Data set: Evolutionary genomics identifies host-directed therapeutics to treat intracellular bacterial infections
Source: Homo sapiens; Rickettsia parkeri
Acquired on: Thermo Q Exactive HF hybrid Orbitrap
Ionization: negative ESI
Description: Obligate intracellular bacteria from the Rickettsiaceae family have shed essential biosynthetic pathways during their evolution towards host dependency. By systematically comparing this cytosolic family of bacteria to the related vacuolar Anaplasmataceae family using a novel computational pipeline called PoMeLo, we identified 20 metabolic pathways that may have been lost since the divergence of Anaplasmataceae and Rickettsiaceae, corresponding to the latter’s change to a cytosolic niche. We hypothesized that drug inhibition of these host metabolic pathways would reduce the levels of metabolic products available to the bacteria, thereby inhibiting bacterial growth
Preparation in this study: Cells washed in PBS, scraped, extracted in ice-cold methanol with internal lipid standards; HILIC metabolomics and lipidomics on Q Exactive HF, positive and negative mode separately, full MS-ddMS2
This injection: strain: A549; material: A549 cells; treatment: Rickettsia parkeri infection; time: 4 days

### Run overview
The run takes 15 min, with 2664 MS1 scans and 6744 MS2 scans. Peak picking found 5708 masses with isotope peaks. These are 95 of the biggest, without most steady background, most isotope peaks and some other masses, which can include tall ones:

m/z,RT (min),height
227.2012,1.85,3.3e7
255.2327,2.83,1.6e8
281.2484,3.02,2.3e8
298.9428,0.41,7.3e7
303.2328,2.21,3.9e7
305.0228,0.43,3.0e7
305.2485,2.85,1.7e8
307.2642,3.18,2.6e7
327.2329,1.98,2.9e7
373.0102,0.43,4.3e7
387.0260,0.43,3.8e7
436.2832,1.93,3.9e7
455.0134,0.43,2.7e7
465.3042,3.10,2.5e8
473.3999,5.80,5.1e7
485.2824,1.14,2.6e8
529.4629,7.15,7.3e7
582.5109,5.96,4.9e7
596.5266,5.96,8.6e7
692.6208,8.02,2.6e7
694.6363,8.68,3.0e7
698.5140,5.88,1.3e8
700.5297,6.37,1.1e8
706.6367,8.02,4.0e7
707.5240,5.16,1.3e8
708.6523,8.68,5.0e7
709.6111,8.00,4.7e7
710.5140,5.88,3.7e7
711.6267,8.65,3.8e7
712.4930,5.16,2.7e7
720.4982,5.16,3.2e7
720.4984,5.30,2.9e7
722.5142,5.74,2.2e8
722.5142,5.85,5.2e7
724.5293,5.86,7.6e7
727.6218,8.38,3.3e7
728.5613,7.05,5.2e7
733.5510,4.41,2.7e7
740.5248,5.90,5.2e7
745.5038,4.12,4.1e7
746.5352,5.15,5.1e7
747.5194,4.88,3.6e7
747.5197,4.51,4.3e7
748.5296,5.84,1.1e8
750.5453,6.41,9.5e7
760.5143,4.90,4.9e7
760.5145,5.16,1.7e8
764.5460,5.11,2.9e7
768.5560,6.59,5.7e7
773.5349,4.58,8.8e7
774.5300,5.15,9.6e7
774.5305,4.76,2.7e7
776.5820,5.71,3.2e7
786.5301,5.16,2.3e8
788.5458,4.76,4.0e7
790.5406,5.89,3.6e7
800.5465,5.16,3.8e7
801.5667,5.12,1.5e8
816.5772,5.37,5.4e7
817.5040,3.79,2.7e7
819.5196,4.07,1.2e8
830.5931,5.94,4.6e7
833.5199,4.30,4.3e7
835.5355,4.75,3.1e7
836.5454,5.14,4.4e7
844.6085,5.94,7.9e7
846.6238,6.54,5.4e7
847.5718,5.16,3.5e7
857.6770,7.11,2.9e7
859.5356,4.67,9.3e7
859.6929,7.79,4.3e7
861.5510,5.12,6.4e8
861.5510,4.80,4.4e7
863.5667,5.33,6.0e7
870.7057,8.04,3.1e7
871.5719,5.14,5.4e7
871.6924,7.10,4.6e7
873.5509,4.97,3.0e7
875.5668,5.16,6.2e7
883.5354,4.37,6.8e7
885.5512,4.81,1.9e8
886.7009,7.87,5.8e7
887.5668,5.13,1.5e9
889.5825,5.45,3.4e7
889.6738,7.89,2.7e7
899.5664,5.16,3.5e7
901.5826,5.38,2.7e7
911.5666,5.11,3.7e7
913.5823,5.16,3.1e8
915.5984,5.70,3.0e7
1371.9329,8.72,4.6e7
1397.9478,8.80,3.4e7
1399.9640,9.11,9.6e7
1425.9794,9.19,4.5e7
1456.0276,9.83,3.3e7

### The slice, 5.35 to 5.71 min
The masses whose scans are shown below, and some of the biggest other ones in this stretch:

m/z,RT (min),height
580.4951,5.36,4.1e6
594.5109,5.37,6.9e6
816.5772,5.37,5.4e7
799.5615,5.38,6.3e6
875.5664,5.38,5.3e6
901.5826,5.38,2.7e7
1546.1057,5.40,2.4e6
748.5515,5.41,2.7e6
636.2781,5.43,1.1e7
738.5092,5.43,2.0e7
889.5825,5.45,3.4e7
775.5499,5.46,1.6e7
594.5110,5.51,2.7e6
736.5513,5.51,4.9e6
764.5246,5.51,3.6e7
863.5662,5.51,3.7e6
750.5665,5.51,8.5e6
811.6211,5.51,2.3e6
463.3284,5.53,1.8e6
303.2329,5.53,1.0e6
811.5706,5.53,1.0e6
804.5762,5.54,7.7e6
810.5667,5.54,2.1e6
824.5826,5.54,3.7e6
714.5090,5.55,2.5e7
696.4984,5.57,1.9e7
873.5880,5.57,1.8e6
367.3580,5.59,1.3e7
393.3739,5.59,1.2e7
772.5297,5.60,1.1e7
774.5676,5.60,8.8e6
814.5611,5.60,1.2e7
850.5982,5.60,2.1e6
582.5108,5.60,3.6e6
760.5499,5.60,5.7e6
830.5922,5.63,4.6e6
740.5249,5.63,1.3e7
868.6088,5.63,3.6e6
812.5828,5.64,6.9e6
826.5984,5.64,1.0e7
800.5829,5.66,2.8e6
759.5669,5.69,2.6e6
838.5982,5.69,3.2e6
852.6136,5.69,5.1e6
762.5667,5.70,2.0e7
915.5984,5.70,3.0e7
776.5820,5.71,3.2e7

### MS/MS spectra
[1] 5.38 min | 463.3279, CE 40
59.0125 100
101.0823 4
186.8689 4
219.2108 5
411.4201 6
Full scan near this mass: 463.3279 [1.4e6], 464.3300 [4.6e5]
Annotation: Ion formula probably C24H47O8-.

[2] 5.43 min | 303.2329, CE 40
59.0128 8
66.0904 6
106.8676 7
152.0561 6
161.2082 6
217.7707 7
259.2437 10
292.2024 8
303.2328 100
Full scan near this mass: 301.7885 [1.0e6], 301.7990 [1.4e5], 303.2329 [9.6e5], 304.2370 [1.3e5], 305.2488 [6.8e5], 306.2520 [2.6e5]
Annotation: Composition C20H31O2-; not identified further. A better scan would help confirm this.

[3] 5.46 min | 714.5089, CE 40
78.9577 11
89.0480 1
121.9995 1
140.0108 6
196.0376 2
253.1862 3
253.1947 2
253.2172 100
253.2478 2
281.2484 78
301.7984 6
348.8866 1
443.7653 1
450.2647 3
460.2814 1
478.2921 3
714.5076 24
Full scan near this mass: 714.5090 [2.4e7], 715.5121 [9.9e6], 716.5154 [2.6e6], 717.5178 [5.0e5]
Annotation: [M-H]- of PE 16:1_18:1, C39H74NO8P (rule-based lipid annotation).
Peak assignments: 140.0108: C2H7NO4P- | 253.2172: C16H29O2- | 281.2484: C18H33O2- | 714.5076: C39H73NO8P- (precursor)

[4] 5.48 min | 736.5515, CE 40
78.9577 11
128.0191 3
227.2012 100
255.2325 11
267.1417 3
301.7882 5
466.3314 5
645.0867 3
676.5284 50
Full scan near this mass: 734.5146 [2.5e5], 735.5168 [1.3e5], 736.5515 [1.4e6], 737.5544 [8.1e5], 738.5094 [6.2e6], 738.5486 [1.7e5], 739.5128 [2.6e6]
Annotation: Probably PC O-30:0, C38H78NO7P, as [M+HCOO]-.
Peak assignments: 227.2012: C14H27O2- | 255.2325: C16H31O2- | 676.5284: C37H75NO7P- (C2H4O2 lost)

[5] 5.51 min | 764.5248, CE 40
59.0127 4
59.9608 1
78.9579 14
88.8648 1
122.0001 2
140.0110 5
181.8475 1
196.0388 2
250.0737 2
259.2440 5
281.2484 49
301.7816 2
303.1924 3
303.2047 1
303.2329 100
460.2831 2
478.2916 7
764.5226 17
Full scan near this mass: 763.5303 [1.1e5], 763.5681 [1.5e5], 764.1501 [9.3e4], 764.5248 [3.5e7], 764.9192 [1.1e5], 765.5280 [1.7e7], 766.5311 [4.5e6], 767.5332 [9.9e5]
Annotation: Fragments are those of a phosphatidylethanolamine. Mass fits PE 18:1_20:4, C43H76NO8P, as [M-H]-.
Peak assignments: 140.0110: C2H7NO4P- | 281.2484: C18H33O2- | 303.2329: C20H31O2- | 764.5226: C43H75NO8P- (precursor)

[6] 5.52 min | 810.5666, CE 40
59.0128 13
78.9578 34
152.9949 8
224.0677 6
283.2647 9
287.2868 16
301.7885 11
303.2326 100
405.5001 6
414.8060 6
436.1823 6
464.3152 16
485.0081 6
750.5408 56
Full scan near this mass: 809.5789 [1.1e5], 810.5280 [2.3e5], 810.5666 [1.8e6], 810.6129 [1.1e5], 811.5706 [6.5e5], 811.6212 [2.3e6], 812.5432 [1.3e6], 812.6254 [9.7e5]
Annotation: Ion C45H81NO9P-, likely [M+HCOO]- of C44H80NO7P; structure open. Likely class: Glycerophospholipids.
Peak assignments: 59.0128: C2H3O2- | 152.9949: C3H6O5P- | 283.2647: C18H35O2- | 303.2326: C20H31O2- | 464.3152: C23H47NO6P-

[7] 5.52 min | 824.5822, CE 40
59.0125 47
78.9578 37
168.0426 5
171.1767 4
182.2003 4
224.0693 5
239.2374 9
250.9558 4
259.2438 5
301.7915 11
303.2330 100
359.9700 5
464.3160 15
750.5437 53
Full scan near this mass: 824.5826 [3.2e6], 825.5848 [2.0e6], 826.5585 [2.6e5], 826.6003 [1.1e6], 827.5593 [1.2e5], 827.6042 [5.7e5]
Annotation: Elutes with scan 6, and together they fit one molecule, C44H80NO7P, as [M+HCOO]- there and [M+CH3COO]- here. Tentatively the lipid PC O-36:5 (C44H80NO7P, [M+CH3COO]-).
Peak assignments: 168.0426: C4H11NO4P- | 224.0693: C7H15NO5P- | 239.2374: C16H31O- | 303.2330: C20H31O2- | 750.5437: C43H77NO7P- (C3H6O2 lost)

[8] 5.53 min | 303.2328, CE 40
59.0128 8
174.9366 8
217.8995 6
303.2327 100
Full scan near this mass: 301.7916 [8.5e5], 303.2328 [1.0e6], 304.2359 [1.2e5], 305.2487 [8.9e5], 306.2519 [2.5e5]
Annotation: Composition C20H31O2-; not identified further. A better scan would help confirm this.

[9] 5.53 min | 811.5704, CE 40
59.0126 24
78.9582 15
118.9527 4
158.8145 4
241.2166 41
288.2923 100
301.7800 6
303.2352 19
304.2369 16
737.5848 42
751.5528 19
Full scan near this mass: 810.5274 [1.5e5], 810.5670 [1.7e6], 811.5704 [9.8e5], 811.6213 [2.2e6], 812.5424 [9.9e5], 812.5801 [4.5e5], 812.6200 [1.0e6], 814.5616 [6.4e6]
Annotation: Composition C45H81NO9P-; not identified further. The selected precursor is its M+1 isotope peak. The spectrum may be mixed.

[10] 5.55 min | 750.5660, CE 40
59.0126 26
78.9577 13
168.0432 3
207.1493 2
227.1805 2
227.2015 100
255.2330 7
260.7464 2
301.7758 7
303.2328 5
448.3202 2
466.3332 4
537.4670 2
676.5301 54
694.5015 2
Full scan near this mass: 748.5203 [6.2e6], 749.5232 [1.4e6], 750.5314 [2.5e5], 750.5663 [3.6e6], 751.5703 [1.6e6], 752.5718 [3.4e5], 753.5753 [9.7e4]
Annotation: Elutes with scan 4, and together they fit one molecule, C38H78NO7P, as [M+HCOO]- there and [M+CH3COO]- here. That would make the ion C40H81NO9P-.
Peak assignments: 227.2015: C14H27O2- | 255.2330: C16H31O2- | 303.2328: C20H31O2-

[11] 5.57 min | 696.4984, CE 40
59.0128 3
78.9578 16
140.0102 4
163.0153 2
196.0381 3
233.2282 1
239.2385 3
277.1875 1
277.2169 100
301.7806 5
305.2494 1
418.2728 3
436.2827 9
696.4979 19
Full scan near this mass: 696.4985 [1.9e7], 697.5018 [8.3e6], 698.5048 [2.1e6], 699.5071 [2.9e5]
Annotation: Ion C39H71NO7P-, likely [M-H]- of C39H72NO7P; structure open. Likely class: Glycerophospholipids.
Peak assignments: 277.2169: C18H29O2- | 436.2827: C21H43NO6P- | 696.4979: C39H71NO7P- (precursor)

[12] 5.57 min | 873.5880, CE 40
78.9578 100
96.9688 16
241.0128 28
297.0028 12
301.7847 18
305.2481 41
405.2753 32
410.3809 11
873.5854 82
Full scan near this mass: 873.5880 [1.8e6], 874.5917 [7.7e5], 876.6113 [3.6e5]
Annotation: Composition C47H86O12P-; not identified further.

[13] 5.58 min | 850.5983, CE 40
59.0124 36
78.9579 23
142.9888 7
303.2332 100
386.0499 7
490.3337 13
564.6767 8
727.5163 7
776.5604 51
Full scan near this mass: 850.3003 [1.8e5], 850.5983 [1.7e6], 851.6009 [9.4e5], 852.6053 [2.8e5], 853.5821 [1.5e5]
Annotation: Tentatively the lipid PC O-38:6 (C46H82NO7P, [M+CH3COO]-).
Peak assignments: 303.2332: C20H31O2- | 776.5604: C45H79NO7P- (C3H6O2 lost)

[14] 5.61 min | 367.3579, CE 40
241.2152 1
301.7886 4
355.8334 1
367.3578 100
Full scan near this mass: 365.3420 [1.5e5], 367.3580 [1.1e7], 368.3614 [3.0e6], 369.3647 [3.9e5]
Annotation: Ion formula probably C24H47O2-. A better scan would help confirm this.

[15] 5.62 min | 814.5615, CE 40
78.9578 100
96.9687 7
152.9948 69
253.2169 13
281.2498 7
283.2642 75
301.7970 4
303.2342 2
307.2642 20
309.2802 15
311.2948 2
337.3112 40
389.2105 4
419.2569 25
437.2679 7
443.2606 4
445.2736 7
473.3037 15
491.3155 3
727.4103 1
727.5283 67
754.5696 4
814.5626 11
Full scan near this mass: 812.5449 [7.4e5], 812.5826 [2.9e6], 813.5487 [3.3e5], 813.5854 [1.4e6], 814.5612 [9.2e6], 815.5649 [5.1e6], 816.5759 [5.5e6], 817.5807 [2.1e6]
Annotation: Fragments are those of a phosphatidylserine. Mass fits PS 38:2, C44H82NO10P, as [M-H]-.
Peak assignments: 96.9687: H2O4P- | 152.9948: C3H6O5P- | 253.2169: C16H29O2- | 283.2642: C18H35O2- | 307.2642: C20H35O2- | 309.2802: C20H37O2- | 337.3112: C22H41O2- | 419.2569: C21H40O6P- | 445.2736: C30H37O3- | 473.3037: C25H46O6P- | 727.5283: C41H76O8P- (C3H5NO2 lost) | 814.5626: C44H81NO10P- (precursor)

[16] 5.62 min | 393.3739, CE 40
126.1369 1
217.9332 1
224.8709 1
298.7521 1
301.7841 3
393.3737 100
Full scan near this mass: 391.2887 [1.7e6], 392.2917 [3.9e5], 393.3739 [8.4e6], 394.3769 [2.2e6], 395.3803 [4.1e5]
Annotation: Ion formula probably C26H49O2-. May be an in-source fragment.

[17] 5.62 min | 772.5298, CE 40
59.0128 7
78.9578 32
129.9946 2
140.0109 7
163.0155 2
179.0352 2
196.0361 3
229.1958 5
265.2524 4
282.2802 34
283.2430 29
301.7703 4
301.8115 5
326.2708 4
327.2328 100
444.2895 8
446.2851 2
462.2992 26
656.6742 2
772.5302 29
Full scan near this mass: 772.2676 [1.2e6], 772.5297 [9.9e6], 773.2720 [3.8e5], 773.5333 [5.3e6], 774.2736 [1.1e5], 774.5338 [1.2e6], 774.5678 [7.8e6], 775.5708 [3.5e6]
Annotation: Ion C45H75NO7P-, likely [M-H]- of C45H76NO7P; structure open. Likely class: Glycerophospholipids.
Peak assignments: 140.0109: C2H7NO4P- | 229.1958: C17H25- | 282.2802: C18H36NO- | 283.2430: C21H31- | 327.2328: C22H31O2- | 462.2992: C23H45NO6P- | 772.5302: C45H75NO7P- (precursor)

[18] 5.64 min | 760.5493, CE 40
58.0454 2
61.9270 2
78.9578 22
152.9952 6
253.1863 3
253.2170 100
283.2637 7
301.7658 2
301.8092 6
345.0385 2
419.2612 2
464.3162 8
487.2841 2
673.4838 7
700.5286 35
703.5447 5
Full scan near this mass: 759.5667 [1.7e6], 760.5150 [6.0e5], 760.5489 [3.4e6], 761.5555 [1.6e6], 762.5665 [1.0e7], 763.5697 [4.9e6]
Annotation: Ion C41H79NO9P-, likely [M+HCOO]- of C40H78NO7P; structure open. Likely class: Glycerophospholipids.
Peak assignments: 152.9952: C3H6O5P- | 253.2170: C16H29O2- | 283.2637: C18H35O2- | 700.5286: C39H75NO7P- (C2H4O2 lost)

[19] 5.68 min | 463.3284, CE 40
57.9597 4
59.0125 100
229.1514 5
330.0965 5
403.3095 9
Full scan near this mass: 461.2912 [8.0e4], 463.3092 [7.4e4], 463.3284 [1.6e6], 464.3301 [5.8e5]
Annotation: Ion formula probably C24H47O8-. A better scan would help confirm this.

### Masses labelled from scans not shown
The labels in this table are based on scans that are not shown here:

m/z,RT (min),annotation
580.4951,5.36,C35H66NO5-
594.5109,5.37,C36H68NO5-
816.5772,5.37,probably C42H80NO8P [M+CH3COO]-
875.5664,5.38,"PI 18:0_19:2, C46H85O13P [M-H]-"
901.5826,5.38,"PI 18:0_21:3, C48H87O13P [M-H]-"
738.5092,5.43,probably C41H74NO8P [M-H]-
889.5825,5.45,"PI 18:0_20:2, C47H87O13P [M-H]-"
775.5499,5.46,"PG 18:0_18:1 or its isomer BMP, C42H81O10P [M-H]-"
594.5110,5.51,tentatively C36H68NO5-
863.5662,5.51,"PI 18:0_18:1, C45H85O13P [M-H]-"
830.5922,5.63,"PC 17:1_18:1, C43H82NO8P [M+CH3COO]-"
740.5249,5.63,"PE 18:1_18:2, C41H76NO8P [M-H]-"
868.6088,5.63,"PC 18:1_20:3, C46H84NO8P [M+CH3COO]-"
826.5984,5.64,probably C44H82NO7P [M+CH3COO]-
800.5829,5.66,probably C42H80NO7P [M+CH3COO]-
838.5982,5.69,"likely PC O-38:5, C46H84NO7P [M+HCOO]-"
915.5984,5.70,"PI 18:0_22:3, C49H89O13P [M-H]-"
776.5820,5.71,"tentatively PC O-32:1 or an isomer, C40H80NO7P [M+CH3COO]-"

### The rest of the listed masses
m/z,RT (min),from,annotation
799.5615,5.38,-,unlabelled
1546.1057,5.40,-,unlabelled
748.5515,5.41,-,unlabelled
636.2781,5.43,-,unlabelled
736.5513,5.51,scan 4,"likely PC O-30:0, C38H78NO7P [M+HCOO]-"
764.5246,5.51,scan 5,"PE 18:1_20:4, C43H76NO8P [M-H]-"
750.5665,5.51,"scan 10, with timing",probably [M+CH3COO]- of the molecule that gives 736.5513 (likely PC O-30:0)
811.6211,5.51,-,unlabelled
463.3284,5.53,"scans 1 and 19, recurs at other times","tentatively C24H47O8- (perhaps background, or a peak's tail)"
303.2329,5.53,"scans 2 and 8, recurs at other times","probably C20H31O2- (perhaps background, or a peak's tail)"
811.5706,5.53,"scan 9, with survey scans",probably an isotope peak of 810.5667
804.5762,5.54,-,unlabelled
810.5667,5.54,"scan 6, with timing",probably [M+HCOO]- of the molecule that gives 824.5826 (tentatively PC O-36:5)
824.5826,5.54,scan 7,"tentatively PC O-36:5, C44H80NO7P [M+CH3COO]-"
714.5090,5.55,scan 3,"PE 16:1_18:1, C39H74NO8P [M-H]-"
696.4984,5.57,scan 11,probably C39H72NO7P [M-H]-
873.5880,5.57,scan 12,probably C47H86O12P-
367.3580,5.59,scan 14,tentatively C24H47O2-
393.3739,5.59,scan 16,tentatively C26H49O2-
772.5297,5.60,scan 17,probably C45H76NO7P [M-H]-
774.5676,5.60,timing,probably [M+CH3COO]- of the molecule that gives 760.5499 (C40H78NO7P)
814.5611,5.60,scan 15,"PS 38:2, C44H82NO10P [M-H]-"
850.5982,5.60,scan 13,"tentatively PC O-38:6, C46H82NO7P [M+CH3COO]-"
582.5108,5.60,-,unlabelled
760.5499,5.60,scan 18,probably C40H78NO7P [M+HCOO]-
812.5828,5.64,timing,probably [M+HCOO]- of the molecule that gives 826.5984 (C44H82NO7P)
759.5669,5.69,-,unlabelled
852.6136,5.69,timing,probably [M+CH3COO]- of the molecule that gives 838.5982 (likely PC O-38:5)
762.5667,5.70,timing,probably [M+HCOO]- of the molecule that gives 776.5820 (tentatively PC O-32:1 or an isomer)

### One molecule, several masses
- At 5.51 min, 2 masses probably come from one molecule, likely PC O-30:0 (C38H78NO7P): 736.5513 [M+HCOO]- and 750.5665 [M+CH3COO]-.
- At 5.54 min, 2 masses probably come from one molecule, tentatively PC O-36:5 (C44H80NO7P): 824.5826 [M+CH3COO]- and 810.5667 [M+HCOO]-.
- At 5.60 min, 2 masses probably come from one molecule, C40H78NO7P: 760.5499 [M+HCOO]- and 774.5676 [M+CH3COO]-.
- At 5.64 min, 2 masses probably come from one molecule, C44H82NO7P: 826.5984 [M+CH3COO]- and 812.5828 [M+HCOO]-.
- At 5.69 min, 2 masses probably come from one molecule, likely PC O-38:5 (C46H84NO7P): 838.5982 [M+HCOO]- and 852.6136 [M+CH3COO]-.
- At 5.71 min, 2 masses probably come from one molecule, tentatively PC O-32:1 or an isomer (C40H80NO7P): 776.5820 [M+CH3COO]- and 762.5667 [M+HCOO]-.